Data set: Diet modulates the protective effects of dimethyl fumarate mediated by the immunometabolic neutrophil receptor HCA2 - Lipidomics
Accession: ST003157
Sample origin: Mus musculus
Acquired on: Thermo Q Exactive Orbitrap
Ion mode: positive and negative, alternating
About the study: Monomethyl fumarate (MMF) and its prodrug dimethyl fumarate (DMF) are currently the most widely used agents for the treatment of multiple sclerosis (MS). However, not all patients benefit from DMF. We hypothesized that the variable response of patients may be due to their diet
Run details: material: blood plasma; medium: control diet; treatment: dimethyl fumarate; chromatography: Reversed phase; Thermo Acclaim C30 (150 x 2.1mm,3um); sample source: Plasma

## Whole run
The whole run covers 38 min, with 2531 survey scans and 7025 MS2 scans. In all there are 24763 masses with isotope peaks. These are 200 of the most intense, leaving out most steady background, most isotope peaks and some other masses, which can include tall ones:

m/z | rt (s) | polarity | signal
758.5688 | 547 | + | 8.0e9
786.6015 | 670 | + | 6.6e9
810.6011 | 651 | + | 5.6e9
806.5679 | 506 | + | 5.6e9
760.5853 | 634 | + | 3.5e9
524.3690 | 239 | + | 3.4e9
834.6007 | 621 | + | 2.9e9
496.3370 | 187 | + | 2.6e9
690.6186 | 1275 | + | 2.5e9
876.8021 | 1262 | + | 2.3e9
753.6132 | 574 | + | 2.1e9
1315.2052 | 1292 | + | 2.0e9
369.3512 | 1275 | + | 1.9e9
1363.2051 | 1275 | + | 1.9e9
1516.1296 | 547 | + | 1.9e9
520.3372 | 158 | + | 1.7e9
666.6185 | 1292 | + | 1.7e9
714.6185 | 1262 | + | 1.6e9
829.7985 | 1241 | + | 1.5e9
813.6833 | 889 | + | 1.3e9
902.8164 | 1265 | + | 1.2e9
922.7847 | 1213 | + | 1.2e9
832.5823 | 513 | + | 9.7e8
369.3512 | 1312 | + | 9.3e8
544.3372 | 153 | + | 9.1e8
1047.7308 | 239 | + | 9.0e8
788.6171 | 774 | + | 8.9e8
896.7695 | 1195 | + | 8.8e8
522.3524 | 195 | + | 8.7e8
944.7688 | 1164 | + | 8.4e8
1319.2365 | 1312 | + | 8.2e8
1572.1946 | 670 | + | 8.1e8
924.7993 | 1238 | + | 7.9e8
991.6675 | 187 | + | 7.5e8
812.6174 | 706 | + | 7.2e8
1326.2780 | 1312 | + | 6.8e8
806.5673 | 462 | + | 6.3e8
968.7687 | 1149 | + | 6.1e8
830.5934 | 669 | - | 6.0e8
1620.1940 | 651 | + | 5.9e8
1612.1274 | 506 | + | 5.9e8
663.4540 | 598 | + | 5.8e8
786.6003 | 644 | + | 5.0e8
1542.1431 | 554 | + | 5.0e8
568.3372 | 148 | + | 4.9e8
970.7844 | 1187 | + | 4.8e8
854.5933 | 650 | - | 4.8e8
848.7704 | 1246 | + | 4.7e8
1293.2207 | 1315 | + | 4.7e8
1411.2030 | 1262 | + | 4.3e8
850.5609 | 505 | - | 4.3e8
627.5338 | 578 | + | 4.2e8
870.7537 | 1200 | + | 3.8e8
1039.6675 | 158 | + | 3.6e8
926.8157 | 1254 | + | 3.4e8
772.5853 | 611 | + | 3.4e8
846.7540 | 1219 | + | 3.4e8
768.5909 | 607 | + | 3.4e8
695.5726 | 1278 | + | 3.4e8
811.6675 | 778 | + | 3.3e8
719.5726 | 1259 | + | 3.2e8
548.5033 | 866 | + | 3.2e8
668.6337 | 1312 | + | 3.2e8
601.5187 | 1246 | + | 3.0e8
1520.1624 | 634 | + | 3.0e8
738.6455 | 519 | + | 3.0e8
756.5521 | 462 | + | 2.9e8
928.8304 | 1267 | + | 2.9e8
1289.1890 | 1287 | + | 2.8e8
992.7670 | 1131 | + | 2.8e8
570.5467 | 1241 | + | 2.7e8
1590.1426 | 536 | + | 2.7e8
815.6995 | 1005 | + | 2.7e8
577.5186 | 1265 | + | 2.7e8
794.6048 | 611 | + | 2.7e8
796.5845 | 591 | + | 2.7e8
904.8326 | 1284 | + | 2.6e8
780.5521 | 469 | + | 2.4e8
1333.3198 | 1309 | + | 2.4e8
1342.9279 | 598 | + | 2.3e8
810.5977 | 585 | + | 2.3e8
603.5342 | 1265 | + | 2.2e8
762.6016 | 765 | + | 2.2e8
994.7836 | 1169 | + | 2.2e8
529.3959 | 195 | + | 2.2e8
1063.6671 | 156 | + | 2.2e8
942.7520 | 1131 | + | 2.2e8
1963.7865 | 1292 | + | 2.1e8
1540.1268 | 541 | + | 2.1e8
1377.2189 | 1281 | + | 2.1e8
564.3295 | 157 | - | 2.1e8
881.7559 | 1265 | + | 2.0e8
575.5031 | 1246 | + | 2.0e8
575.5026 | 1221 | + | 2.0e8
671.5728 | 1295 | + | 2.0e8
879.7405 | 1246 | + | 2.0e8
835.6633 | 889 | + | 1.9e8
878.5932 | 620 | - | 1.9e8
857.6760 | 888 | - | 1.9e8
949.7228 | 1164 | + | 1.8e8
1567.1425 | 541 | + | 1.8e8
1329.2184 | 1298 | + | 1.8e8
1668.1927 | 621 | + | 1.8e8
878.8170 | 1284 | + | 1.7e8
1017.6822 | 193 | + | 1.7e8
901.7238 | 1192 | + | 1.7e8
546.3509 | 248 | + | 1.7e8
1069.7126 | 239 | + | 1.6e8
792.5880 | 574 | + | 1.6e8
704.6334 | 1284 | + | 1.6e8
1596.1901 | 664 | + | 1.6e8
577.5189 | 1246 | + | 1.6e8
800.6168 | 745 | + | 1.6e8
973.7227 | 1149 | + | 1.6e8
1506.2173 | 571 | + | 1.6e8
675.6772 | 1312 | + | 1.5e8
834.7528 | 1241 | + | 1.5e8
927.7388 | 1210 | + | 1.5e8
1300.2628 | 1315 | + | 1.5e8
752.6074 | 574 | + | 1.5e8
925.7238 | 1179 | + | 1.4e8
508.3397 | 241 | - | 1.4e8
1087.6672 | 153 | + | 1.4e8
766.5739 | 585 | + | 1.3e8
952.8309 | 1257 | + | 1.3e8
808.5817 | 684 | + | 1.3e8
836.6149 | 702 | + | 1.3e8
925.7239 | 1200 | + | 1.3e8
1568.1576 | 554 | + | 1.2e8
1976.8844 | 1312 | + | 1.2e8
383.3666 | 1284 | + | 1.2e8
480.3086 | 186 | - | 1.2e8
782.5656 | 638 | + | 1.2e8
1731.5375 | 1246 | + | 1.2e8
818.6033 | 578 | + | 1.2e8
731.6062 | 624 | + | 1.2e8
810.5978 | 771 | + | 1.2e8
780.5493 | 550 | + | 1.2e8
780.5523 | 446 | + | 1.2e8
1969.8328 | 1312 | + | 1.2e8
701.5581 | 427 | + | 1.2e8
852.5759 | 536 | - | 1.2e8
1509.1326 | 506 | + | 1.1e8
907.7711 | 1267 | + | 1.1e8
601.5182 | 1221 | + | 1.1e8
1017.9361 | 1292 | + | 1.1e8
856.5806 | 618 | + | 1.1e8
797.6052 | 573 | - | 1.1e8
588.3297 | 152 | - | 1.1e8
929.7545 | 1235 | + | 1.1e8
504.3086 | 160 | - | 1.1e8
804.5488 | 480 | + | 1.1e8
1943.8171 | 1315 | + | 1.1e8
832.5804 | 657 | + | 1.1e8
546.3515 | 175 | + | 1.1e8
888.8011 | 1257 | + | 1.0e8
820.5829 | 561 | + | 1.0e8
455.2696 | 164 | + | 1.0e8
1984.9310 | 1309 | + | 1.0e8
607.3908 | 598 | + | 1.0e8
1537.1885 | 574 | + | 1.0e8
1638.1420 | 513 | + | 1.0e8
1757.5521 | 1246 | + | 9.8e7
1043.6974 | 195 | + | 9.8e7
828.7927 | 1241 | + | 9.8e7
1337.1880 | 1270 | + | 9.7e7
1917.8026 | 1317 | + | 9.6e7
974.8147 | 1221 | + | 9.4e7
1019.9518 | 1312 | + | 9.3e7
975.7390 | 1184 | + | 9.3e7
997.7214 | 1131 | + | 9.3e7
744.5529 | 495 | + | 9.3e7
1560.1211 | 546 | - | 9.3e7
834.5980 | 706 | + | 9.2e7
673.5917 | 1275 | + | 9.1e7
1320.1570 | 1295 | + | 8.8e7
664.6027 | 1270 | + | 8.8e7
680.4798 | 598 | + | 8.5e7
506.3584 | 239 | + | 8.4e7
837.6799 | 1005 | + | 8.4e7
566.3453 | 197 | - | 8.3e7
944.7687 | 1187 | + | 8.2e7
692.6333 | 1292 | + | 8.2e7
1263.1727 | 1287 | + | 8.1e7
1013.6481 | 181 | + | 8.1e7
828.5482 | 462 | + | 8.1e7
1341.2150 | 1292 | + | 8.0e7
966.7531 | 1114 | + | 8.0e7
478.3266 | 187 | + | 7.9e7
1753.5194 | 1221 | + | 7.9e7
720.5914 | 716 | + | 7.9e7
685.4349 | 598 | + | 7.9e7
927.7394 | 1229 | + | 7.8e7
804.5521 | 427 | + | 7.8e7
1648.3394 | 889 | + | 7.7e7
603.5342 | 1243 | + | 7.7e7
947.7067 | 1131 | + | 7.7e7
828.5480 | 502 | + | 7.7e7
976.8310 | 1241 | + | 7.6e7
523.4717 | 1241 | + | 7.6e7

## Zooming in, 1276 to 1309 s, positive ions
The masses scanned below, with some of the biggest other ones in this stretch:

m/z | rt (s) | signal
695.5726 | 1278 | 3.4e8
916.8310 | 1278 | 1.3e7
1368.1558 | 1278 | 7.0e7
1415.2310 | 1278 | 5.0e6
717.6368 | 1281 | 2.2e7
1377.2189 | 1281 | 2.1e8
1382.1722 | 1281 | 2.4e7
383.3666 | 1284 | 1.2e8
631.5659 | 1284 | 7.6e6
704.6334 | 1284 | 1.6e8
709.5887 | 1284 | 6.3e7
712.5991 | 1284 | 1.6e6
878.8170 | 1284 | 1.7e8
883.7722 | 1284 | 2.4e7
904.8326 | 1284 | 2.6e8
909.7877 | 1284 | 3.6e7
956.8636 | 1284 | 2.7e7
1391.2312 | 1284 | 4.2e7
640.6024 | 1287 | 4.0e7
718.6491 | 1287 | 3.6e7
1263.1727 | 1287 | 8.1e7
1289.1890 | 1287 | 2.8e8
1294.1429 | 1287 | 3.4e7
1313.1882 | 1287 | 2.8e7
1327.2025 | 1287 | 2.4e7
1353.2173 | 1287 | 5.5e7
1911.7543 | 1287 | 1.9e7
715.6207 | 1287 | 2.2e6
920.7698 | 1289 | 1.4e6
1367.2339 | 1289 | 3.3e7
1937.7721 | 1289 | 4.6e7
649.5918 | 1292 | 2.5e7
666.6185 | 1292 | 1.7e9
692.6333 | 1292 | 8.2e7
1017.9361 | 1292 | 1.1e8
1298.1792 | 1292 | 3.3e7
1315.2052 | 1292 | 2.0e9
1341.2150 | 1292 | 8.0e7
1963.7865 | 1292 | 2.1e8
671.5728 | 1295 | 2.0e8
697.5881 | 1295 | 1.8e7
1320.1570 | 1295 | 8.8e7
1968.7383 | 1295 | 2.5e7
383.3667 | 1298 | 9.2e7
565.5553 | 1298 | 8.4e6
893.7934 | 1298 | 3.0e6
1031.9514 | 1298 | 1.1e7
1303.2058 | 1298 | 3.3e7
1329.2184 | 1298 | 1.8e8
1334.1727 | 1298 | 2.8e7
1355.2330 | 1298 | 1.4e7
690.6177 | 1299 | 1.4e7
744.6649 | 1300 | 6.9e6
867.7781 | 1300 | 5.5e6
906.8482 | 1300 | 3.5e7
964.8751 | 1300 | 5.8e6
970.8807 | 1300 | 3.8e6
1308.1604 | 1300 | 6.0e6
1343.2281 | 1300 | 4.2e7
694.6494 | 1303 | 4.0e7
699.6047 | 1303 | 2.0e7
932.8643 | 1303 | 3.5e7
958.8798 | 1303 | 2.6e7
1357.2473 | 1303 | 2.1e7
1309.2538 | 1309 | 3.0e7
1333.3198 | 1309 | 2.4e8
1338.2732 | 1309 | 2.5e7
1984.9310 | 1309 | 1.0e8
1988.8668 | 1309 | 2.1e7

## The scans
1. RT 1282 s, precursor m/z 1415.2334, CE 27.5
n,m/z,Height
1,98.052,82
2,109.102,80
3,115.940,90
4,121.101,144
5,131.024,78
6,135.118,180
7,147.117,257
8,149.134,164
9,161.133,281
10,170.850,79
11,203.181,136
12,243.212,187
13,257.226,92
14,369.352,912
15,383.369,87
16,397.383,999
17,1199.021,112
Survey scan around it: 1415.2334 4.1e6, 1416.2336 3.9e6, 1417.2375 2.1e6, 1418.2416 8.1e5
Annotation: Tentatively the lipid CE 22:5 (C49H78O2, [2M+NH4]+). This ion alone may not settle the call.
Fragment ions: 1199.021 C85H132NO2+ | 397.383 C29H49+ | 383.369 C28H47+ | 369.352 C27H45+ | 257.226 C19H29+ | 243.212 C18H27+ | 203.181 C15H23+ | 161.133 C12H17+ | 149.134 C11H17+ | 147.117 C11H15+ | 135.118 C10H15+ | 121.101 C9H13+ | 109.102 C8H13+

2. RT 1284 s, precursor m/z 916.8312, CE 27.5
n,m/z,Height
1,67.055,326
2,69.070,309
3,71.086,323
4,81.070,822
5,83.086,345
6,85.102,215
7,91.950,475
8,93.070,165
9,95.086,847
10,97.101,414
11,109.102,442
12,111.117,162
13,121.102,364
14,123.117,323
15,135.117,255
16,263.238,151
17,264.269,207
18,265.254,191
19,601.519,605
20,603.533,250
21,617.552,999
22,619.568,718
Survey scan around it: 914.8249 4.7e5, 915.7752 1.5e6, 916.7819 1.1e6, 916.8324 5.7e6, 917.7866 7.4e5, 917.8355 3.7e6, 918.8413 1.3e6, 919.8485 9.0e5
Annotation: Composition C58H110NO6+; not identified further.
Fragment ions: 619.568 C40H75O4+ | 617.552 C40H73O4+ | 603.533 C39H71O4+ | 601.519 C39H69O4+ | 265.254 C18H33O+ | 264.269 C18H34N+ | 263.238 C18H31O+ | 135.117 C10H15+ | 123.117 C9H15+ | 121.102 C9H13+ | 111.117 C8H15+ | 109.102 C8H13+ | 97.101 C7H13+ | 95.086 C7H11+ | 93.070 C7H9+ | 85.102 C6H13+ | 83.086 C6H11+ | 81.070 C6H9+ | 71.086 C5H11+ | 69.070 C5H9+ | 67.055 C5H7+

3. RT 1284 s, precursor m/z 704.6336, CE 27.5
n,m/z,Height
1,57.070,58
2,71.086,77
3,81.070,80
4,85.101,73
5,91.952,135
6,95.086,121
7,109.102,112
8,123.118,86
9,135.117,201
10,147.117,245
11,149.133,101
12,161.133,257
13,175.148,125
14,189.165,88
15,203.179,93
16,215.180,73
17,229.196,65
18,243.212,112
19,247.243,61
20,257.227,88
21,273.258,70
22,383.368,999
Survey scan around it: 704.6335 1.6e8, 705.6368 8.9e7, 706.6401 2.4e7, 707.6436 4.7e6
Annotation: Likely formula C48H78O2 ([M+NH4]+, ion C48H82NO2+).
Fragment ions: 383.368 C28H47+ | 273.258 C20H33+ | 257.227 C19H29+ | 247.243 C18H31+ | 243.212 C18H27+ | 229.196 C17H25+ | 215.180 C16H23+ | 203.179 C15H23+ | 189.165 C14H21+ | 175.148 C13H19+ | 161.133 C12H17+ | 149.133 C11H17+ | 147.117 C11H15+ | 135.117 C10H15+ | 123.118 C9H15+ | 109.102 C8H13+ | 95.086 C7H11+ | 85.101 C6H13+ | 81.070 C6H9+ | 71.086 C5H11+ | 57.070 C4H9+
Candidates for C48H78O2 [M+NH4]+, with the chance of each: CCCCCC=CCC=CCC=CCCCCCCC(=O)OC1CCC2(C)C(=CCC3C2CCC2(C)C(C(C)C=CC(C)C(C)C)CCC32)C1 0.50 | CCC=CCC=CCC=CCC=CCCCCCC(=O)OC1CCC2(C)C(=CCC3C2CCC2(C)C(C(C)CCC(CC)C(C)C)CCC32)C1 0.06 | none of these 0.44

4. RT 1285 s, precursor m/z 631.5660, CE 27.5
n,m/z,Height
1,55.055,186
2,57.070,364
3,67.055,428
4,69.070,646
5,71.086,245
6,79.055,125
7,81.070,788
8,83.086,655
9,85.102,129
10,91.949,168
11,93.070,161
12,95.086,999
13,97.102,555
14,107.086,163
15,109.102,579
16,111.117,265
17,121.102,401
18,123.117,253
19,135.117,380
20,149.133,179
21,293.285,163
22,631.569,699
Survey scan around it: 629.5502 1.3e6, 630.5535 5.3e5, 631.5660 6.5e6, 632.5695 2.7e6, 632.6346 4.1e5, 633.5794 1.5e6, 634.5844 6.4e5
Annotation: Composition C41H75O4+; not identified further. Likely class: Glycerolipids.
Fragment ions: 631.569 precursor | 293.285 C20H37O+ | 149.133 C11H17+ | 135.117 C10H15+ | 123.117 C9H15+ | 121.102 C9H13+ | 111.117 C8H15+ | 109.102 C8H13+ | 107.086 C8H11+ | 97.102 C7H13+ | 95.086 C7H11+ | 93.070 C7H9+ | 85.102 C6H13+ | 83.086 C6H11+ | 81.070 C6H9+ | 79.055 C6H7+ | 71.086 C5H11+ | 69.070 C5H9+ | 67.055 C5H7+ | 57.070 C4H9+ | 55.055 C4H7+

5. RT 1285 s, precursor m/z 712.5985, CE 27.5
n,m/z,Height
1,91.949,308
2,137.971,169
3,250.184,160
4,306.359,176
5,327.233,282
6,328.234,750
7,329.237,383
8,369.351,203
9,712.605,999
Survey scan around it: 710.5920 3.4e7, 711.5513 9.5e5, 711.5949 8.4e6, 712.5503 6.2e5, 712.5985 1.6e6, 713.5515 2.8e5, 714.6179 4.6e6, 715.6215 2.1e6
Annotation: Ion formula probably C47H79NNaO2+. This ion alone may not settle the call.

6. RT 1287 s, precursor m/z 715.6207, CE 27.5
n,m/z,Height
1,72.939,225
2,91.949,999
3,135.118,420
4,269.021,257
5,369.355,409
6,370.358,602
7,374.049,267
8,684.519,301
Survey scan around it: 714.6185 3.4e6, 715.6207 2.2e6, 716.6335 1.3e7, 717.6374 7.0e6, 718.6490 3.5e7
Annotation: Composition C49H80NO2+; not identified further. The selected precursor is its M+1 isotope peak.

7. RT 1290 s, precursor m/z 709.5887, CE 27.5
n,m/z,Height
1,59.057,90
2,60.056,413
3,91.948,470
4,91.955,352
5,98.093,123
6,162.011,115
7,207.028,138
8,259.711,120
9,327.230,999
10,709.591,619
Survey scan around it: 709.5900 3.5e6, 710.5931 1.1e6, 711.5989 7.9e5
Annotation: Elutes with scan 3, and the two masses fit one molecule, C48H78O2, as [M+NH4]+ there and [M+Na]+ here. [M+Na]+ of C48H78O2; probably SE 28:1/20:4, CCC=CCC=CCC=CCC=CCCCCCCC(=O)OC1CCC2(C)C(=CCC3C2CCC2(C)C(C(C)CCC(C)C(C)C)CCC32)C1 or a near isomer. Likely class: Steroids and steroid derivatives. This ion alone may not settle the call.
Fragment ions: 709.591 precursor | 327.230 C20H32NaO2+

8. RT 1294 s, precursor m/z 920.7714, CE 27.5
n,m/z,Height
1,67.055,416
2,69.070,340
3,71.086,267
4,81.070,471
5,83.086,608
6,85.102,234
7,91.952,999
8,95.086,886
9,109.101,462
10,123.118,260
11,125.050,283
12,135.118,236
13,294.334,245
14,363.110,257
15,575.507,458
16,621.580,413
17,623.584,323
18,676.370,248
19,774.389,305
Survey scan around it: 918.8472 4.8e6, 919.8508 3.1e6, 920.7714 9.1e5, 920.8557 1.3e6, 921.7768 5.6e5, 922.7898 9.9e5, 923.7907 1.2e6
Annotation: Ion formula probably C57H103NNaO6+. This ion alone may not settle the call. The spectrum may be mixed.
Fragment ions: 135.118 C10H15+ | 123.118 C9H15+ | 109.101 C8H13+ | 95.086 C7H11+ | 85.102 C6H13+ | 83.086 C6H11+ | 81.070 C6H9+ | 71.086 C5H11+ | 69.070 C5H9+ | 67.055 C5H7+

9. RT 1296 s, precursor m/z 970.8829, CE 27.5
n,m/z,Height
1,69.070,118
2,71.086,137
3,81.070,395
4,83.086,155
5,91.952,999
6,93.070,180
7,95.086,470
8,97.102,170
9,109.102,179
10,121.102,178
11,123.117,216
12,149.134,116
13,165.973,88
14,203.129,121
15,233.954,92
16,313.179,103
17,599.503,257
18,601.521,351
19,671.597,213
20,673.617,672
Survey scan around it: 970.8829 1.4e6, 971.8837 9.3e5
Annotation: [M+NH4]+ of TG 59:4, C62H112O6 (rule-based lipid annotation). Only the total of carbons and double bonds is known.
Fragment ions: 673.617 C44H81O4+ | 671.597 C44H79O4+ | 601.521 C39H69O4+ | 599.503 C39H67O4+ | 313.179 C20H25O3+ | 203.129 C10H19O4+ | 149.134 C11H17+ | 123.117 C9H15+ | 121.102 C9H13+ | 109.102 C8H13+ | 97.102 C7H13+ | 95.086 C7H11+ | 93.070 C7H9+ | 83.086 C6H11+ | 81.070 C6H9+ | 71.086 C5H11+ | 69.070 C5H9+

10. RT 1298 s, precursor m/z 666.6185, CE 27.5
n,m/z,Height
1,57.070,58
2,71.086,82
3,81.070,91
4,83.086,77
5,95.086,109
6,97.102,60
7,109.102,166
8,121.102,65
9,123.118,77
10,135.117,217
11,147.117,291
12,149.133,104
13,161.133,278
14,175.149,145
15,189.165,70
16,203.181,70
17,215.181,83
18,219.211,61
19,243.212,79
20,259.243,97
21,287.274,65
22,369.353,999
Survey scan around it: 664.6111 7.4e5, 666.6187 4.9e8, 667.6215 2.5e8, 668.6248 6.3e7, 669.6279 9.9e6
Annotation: cholesteryl ester; CE 18:2; C45H76O2; [M+NH4]+. The chain is known only by its carbons and double bonds.
Fragment ions: 369.353 C27H45+ | 287.274 C21H35+ | 259.243 C19H31+ | 243.212 C18H27+ | 219.211 C16H27+ | 215.181 C16H23+ | 203.181 C15H23+ | 189.165 C14H21+ | 175.149 C13H19+ | 161.133 C12H17+ | 149.133 C11H17+ | 147.117 C11H15+ | 135.117 C10H15+ | 123.118 C9H15+ | 121.102 C9H13+ | 109.102 C8H13+ | 97.102 C7H13+ | 95.086 C7H11+ | 83.086 C6H11+ | 81.070 C6H9+ | 71.086 C5H11+ | 57.070 C4H9+

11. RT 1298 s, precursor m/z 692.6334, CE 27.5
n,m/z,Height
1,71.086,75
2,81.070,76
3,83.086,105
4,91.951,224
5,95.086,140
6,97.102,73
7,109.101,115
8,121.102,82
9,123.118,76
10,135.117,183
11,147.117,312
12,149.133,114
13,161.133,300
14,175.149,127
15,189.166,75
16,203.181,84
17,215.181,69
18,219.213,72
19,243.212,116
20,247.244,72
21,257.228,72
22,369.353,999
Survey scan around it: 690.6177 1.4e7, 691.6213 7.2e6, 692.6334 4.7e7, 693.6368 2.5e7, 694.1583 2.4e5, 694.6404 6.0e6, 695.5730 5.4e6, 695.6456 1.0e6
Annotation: Level 3: CE 20:3 | C47H78O2 | [M+NH4]+.
Fragment ions: 369.353 C27H45+ | 257.228 C19H29+ | 247.244 C18H31+ | 243.212 C18H27+ | 219.213 C16H27+ | 215.181 C16H23+ | 203.181 C15H23+ | 189.166 C14H21+ | 175.149 C13H19+ | 161.133 C12H17+ | 149.133 C11H17+ | 147.117 C11H15+ | 135.117 C10H15+ | 123.118 C9H15+ | 121.102 C9H13+ | 109.101 C8H13+ | 97.102 C7H13+ | 95.086 C7H11+ | 83.086 C6H11+ | 81.070 C6H9+ | 71.086 C5H11+

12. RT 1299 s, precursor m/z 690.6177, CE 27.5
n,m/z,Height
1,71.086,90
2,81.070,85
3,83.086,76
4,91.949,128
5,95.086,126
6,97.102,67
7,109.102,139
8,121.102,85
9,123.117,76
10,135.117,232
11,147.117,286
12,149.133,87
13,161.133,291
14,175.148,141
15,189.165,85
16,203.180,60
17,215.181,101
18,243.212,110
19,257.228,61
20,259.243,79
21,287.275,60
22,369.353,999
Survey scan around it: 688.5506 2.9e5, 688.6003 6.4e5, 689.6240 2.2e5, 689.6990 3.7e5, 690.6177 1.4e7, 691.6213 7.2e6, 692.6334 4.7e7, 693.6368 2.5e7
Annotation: cholesteryl ester; CE 20:4; C47H76O2; [M+NH4]+.
Fragment ions: 369.353 C27H45+ | 287.275 C21H35+ | 259.243 C19H31+ | 257.228 C19H29+ | 243.212 C18H27+ | 215.181 C16H23+ | 203.180 C15H23+ | 189.165 C14H21+ | 175.148 C13H19+ | 161.133 C12H17+ | 149.133 C11H17+ | 147.117 C11H15+ | 135.117 C10H15+ | 123.117 C9H15+ | 121.102 C9H13+ | 109.102 C8H13+ | 97.102 C7H13+ | 95.086 C7H11+ | 83.086 C6H11+ | 81.070 C6H9+ | 71.086 C5H11+

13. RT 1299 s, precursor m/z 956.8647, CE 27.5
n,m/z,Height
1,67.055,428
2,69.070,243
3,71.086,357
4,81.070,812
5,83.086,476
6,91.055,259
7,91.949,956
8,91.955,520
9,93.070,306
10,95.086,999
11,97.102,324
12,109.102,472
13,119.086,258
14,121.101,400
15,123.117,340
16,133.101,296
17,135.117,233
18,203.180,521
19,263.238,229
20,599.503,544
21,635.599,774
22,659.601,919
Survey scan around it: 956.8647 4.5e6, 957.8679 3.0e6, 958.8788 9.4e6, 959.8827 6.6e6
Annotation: Lipid: TG 58:4 (C61H110O6, [M+NH4]+). Sum composition; the individual chains are not resolved.
Fragment ions: 659.601 C43H79O4+ | 635.599 C41H79O4+ | 599.503 C39H67O4+ | 263.238 C18H31O+ | 203.180 C15H23+ | 135.117 C10H15+ | 133.101 C10H13+ | 123.117 C9H15+ | 121.101 C9H13+ | 119.086 C9H11+ | 109.102 C8H13+ | 97.102 C7H13+ | 95.086 C7H11+ | 93.070 C7H9+ | 91.055 C7H7+ | 83.086 C6H11+ | 81.070 C6H9+ | 71.086 C5H11+ | 69.070 C5H9+ | 67.055 C5H7+

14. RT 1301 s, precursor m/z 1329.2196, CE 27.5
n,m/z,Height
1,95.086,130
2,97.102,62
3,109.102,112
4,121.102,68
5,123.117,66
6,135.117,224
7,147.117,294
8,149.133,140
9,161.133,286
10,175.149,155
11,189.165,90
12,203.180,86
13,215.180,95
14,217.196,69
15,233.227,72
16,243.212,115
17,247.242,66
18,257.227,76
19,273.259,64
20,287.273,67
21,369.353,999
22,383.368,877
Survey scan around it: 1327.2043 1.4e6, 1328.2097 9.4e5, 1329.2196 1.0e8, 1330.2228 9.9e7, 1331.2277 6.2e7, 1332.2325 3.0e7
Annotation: Low-mass fragments fit 161.133 C12H17+, 149.133 C11H17+, 147.117 C11H15+, 135.117 C10H15+, 123.117 C9H15+, 121.102 C9H13+, 109.102 C8H13+, 97.102 C7H13+, 95.086 C7H11+.

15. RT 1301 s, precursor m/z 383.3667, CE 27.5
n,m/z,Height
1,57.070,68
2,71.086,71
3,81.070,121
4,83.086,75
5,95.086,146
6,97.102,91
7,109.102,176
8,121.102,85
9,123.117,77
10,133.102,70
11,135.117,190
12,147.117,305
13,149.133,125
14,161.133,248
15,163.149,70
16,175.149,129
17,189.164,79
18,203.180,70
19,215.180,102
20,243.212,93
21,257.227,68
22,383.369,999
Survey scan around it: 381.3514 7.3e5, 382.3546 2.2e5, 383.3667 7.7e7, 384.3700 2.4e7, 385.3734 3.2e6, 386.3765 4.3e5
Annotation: Composition C28H47+; not identified further.
Fragment ions: 383.369 precursor | 257.227 C19H29+ (C9H18 lost) | 243.212 C18H27+ (C10H20 lost) | 215.180 C16H23+ (C12H24 lost) | 203.180 C15H23+ (C13H24 lost) | 189.164 C14H21+ (C14H26 lost) | 175.149 C13H19+ | 163.149 C12H19+ | 161.133 C12H17+ | 149.133 C11H17+ | 147.117 C11H15+ | 135.117 C10H15+ | 133.102 C10H13+ | 123.117 C9H15+ | 121.102 C9H13+ | 109.102 C8H13+ | 97.102 C7H13+ | 95.086 C7H11+ | 83.086 C6H11+ | 81.070 C6H9+ | 71.086 C5H11+ | 57.070 C4H9+

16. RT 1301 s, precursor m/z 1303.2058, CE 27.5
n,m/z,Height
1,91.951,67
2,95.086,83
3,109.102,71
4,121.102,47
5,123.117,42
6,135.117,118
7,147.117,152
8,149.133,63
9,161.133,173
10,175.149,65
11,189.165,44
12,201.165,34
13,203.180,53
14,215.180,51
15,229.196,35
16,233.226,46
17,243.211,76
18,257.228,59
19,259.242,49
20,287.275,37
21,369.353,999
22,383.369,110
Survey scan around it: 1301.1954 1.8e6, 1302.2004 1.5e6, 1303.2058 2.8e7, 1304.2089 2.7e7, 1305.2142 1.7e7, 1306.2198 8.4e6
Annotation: Low-mass fragments fit 161.133 C12H17+, 149.133 C11H17+, 147.117 C11H15+, 135.117 C10H15+, 109.102 C8H13+, 95.086 C7H11+.

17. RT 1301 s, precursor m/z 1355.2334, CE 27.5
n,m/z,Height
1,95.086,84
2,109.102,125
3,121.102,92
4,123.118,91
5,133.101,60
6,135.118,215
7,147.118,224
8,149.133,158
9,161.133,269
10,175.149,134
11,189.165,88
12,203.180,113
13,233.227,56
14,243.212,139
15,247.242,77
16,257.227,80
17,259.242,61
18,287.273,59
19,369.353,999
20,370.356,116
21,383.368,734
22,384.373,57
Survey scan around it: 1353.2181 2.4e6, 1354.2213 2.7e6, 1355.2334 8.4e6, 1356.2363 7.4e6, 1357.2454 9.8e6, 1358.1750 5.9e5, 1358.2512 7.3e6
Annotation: Low-mass fragments fit 161.133 C12H17+, 149.133 C11H17+, 147.118 C11H15+, 135.118 C10H15+, 133.101 C10H13+, 123.118 C9H15+, 121.102 C9H13+, 109.102 C8H13+, 95.086 C7H11+.

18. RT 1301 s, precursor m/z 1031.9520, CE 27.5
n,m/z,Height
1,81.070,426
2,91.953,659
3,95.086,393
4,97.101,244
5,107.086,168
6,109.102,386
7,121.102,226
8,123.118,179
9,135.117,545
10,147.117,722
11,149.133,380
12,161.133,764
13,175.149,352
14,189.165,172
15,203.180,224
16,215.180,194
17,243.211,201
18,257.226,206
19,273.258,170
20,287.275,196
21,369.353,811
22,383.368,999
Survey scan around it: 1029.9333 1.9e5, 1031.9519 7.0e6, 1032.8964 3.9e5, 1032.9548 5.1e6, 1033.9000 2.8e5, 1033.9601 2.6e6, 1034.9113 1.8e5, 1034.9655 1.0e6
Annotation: Low-mass fragments fit 161.133 C12H17+, 149.133 C11H17+, 147.117 C11H15+, 135.117 C10H15+, 123.118 C9H15+, 121.102 C9H13+, 109.102 C8H13+, 107.086 C8H11+, 97.101 C7H13+, 95.086 C7H11+, 81.070 C6H9+.

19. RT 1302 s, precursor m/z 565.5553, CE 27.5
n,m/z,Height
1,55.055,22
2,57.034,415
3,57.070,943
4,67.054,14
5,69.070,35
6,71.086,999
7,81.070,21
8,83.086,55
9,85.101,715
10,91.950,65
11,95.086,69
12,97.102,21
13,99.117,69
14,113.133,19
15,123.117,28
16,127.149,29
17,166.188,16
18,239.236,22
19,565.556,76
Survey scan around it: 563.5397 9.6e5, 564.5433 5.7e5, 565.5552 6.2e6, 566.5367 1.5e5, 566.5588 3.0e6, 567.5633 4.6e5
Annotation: Formula candidates: C37H73O3+ 0.90. Top candidate: [M+H]+ of C37H72O3. If C37H73O3+: peaks explained: 99.117 C7H15+, 95.086 C7H11+, 85.101 C6H13+, 83.086 C6H11+, 71.086 C5H11+, 57.070 C4H9+, 57.034 C3H5O+.

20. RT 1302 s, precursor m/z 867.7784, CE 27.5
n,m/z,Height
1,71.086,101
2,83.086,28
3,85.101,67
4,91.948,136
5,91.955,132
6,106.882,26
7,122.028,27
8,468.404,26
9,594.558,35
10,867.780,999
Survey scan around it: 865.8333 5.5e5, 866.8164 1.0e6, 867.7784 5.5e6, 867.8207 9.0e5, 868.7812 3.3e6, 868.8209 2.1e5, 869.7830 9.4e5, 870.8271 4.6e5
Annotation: Composition C55H104NaO5+; not identified further. This ion alone may not settle the call.

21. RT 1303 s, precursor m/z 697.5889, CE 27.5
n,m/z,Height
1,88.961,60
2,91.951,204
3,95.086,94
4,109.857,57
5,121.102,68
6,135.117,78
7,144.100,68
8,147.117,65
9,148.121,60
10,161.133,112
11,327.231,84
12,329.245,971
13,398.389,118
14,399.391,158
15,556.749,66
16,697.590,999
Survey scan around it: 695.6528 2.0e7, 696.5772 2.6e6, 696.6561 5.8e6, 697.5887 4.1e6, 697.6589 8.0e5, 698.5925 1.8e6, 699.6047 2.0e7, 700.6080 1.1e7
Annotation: Comes out with scan 11, and the two masses fit one molecule, C47H78O2, as [M+NH4]+ there and [M+Na]+ here. Tentatively the lipid CE 20:3 (C47H78O2, [M+Na]+).
Fragment ions: 697.590 precursor | 329.245 C20H34NaO2+ | 161.133 C12H17+ | 147.117 C11H15+ | 135.117 C10H15+ | 121.102 C9H13+ | 95.086 C7H11+

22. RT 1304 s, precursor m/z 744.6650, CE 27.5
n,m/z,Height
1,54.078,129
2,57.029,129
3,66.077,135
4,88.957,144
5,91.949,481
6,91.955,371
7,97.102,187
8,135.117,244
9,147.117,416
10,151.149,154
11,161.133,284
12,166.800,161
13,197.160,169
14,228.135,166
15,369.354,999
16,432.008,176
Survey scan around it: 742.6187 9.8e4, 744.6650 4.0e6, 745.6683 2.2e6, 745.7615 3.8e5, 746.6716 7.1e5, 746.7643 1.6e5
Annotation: Lipid: CE 24:5 (C51H82O2, [M+NH4]+). Double-bond position and branching are not determined.
Fragment ions: 369.354 C27H45+ | 161.133 C12H17+ | 151.149 C11H19+ | 147.117 C11H15+ | 135.117 C10H15+ | 97.102 C7H13+

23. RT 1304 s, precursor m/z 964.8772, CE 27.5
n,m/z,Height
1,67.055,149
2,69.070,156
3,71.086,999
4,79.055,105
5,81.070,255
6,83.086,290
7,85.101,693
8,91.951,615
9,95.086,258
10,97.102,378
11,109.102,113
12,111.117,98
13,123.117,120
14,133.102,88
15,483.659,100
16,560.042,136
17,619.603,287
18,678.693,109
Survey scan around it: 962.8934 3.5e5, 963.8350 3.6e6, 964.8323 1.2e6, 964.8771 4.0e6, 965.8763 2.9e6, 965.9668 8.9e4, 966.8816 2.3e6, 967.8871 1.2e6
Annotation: Low-mass fragments fit 133.102 C10H13+, 123.117 C9H15+, 111.117 C8H15+, 109.102 C8H13+, 97.102 C7H13+, 95.086 C7H11+, 85.101 C6H13+, 83.086 C6H11+, 81.070 C6H9+, 79.055 C6H7+, 71.086 C5H11+, 69.070 C5H9+, 67.055 C5H7+.

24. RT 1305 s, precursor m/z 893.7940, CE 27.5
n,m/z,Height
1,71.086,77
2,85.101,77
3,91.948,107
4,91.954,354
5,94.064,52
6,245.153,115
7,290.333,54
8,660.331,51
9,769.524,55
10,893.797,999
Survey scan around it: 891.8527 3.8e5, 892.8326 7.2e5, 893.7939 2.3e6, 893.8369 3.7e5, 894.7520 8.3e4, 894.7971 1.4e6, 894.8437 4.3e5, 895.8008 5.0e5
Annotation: Ion formula probably C59H105O5+. This ion alone may not settle the call.

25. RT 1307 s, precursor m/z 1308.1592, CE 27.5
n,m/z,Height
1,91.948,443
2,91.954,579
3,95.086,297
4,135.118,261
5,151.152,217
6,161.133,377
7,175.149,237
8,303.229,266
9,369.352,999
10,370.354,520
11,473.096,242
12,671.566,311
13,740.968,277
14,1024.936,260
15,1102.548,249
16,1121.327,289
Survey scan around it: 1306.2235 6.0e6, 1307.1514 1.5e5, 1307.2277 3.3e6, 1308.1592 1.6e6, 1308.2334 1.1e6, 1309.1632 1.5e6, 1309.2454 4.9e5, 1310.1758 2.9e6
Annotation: Low-mass fragments fit 161.133 C12H17+, 135.118 C10H15+, 95.086 C7H11+.

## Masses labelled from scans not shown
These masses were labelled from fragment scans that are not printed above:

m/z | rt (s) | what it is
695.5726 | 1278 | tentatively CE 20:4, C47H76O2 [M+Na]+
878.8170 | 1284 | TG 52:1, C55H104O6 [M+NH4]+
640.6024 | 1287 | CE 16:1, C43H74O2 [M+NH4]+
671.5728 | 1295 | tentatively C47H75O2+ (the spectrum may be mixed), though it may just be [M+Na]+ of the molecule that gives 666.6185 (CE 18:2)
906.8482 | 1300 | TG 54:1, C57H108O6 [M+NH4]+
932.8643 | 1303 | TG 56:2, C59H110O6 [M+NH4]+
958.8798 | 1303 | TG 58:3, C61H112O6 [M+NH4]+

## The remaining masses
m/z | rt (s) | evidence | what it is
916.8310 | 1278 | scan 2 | C58H110NO6+
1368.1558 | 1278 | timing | probably [2M+Na]+ of the molecule that gives 695.5726 (tentatively CE 20:4)
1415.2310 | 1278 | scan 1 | tentatively CE 22:5, C49H78O2 [2M+NH4]+
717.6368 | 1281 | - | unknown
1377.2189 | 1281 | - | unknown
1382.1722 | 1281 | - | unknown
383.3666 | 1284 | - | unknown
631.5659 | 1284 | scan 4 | C41H75O4+
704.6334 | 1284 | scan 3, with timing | probably [M+NH4]+ of the molecule that gives 709.5887 (likely SE 28:1/20:4 or an isomer)
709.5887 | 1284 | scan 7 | likely SE 28:1/20:4 or an isomer, C48H78O2 [M+Na]+
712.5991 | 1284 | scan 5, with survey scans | probably an isotope peak of 709.5887, and not the ion that its scan alone suggests
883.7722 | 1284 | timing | probably [M+Na]+ of the molecule that gives 878.8170 (TG 52:1)
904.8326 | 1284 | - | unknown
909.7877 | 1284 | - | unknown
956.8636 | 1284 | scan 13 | TG 58:4, C61H110O6 [M+NH4]+
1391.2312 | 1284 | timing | probably [2M+NH4]+ of the molecule that gives 709.5887 (likely SE 28:1/20:4 or an isomer)
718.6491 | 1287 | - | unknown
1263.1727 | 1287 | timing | probably [2M+NH4]+ of the molecule that gives 640.6024 (CE 16:1)
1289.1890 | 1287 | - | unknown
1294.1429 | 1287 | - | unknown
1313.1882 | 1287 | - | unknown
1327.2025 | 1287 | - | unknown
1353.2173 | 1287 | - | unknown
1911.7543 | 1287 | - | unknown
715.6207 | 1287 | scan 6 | perhaps an isotope peak of C49H80NO2+
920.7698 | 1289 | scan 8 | tentatively C57H103NNaO6+ (the spectrum may be mixed)
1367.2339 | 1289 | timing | probably [2M+NH4]+ of the molecule that gives 692.6333 (CE 20:3)
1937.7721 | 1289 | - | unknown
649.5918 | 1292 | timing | probably [M+H]+ of the molecule that gives 666.6185 (CE 18:2)
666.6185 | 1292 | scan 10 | CE 18:2, C45H76O2 [M+NH4]+
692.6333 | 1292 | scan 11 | CE 20:3, C47H78O2 [M+NH4]+
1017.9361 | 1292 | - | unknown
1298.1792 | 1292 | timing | probably [2M+H]+ of the molecule that gives 666.6185 (CE 18:2)
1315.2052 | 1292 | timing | probably [2M+NH4]+ of the molecule that gives 666.6185 (CE 18:2)
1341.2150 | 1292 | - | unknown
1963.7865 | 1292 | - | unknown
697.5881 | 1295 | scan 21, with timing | probably [M+Na]+ of the molecule that gives 692.6333 (CE 20:3)
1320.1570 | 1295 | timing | probably [2M+Na]+ of the molecule that gives 666.6185 (CE 18:2)
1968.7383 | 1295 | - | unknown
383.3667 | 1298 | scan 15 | C28H47+
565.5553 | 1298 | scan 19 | unknown
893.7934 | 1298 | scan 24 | tentatively C59H105O5+
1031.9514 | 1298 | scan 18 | unknown
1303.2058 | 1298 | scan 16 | unknown
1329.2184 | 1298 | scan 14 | unknown
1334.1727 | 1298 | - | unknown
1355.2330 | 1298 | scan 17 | unknown
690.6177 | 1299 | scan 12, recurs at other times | CE 20:4, C47H76O2 [M+NH4]+ (perhaps background, or a peak's tail)
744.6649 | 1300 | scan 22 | CE 24:5, C51H82O2 [M+NH4]+
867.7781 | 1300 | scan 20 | probably C55H104NaO5+
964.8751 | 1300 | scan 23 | unknown
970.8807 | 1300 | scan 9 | TG 59:4, C62H112O6 [M+NH4]+
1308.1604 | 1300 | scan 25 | unknown
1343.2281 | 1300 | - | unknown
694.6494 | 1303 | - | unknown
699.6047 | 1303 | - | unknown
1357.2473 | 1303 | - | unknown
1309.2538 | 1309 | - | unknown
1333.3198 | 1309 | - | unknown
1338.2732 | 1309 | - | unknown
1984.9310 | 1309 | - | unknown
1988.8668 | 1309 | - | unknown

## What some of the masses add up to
- At 1278 s, 2 masses probably come from one molecule, tentatively CE 20:4 (C47H76O2): 695.5726 [M+Na]+ and 1368.1558 [2M+Na]+.
- At 1284 s, 3 masses probably come from one molecule, likely SE 28:1/20:4 or an isomer (C48H78O2): 709.5887 [M+Na]+, 704.6334 [M+NH4]+ and 1391.2312 [2M+NH4]+.
- At 1284 s, 2 masses probably come from one molecule, TG 52:1 (C55H104O6): 878.8170 [M+NH4]+ and 883.7722 [M+Na]+.
- At 1287 s, 2 masses probably come from one molecule, CE 16:1 (C43H74O2): 640.6024 [M+NH4]+ and 1263.1727 [2M+NH4]+.
- At 1292 s, 5 masses probably come from one molecule, CE 18:2 (C45H76O2): 666.6185 [M+NH4]+, 649.5918 [M+H]+, 1298.1792 [2M+H]+, 1320.1570 [2M+Na]+ and 1315.2052 [2M+NH4]+.
- At 1292 s, 3 masses probably come from one molecule, CE 20:3 (C47H78O2): 692.6333 [M+NH4]+, 697.5881 [M+Na]+ and 1367.2339 [2M+NH4]+.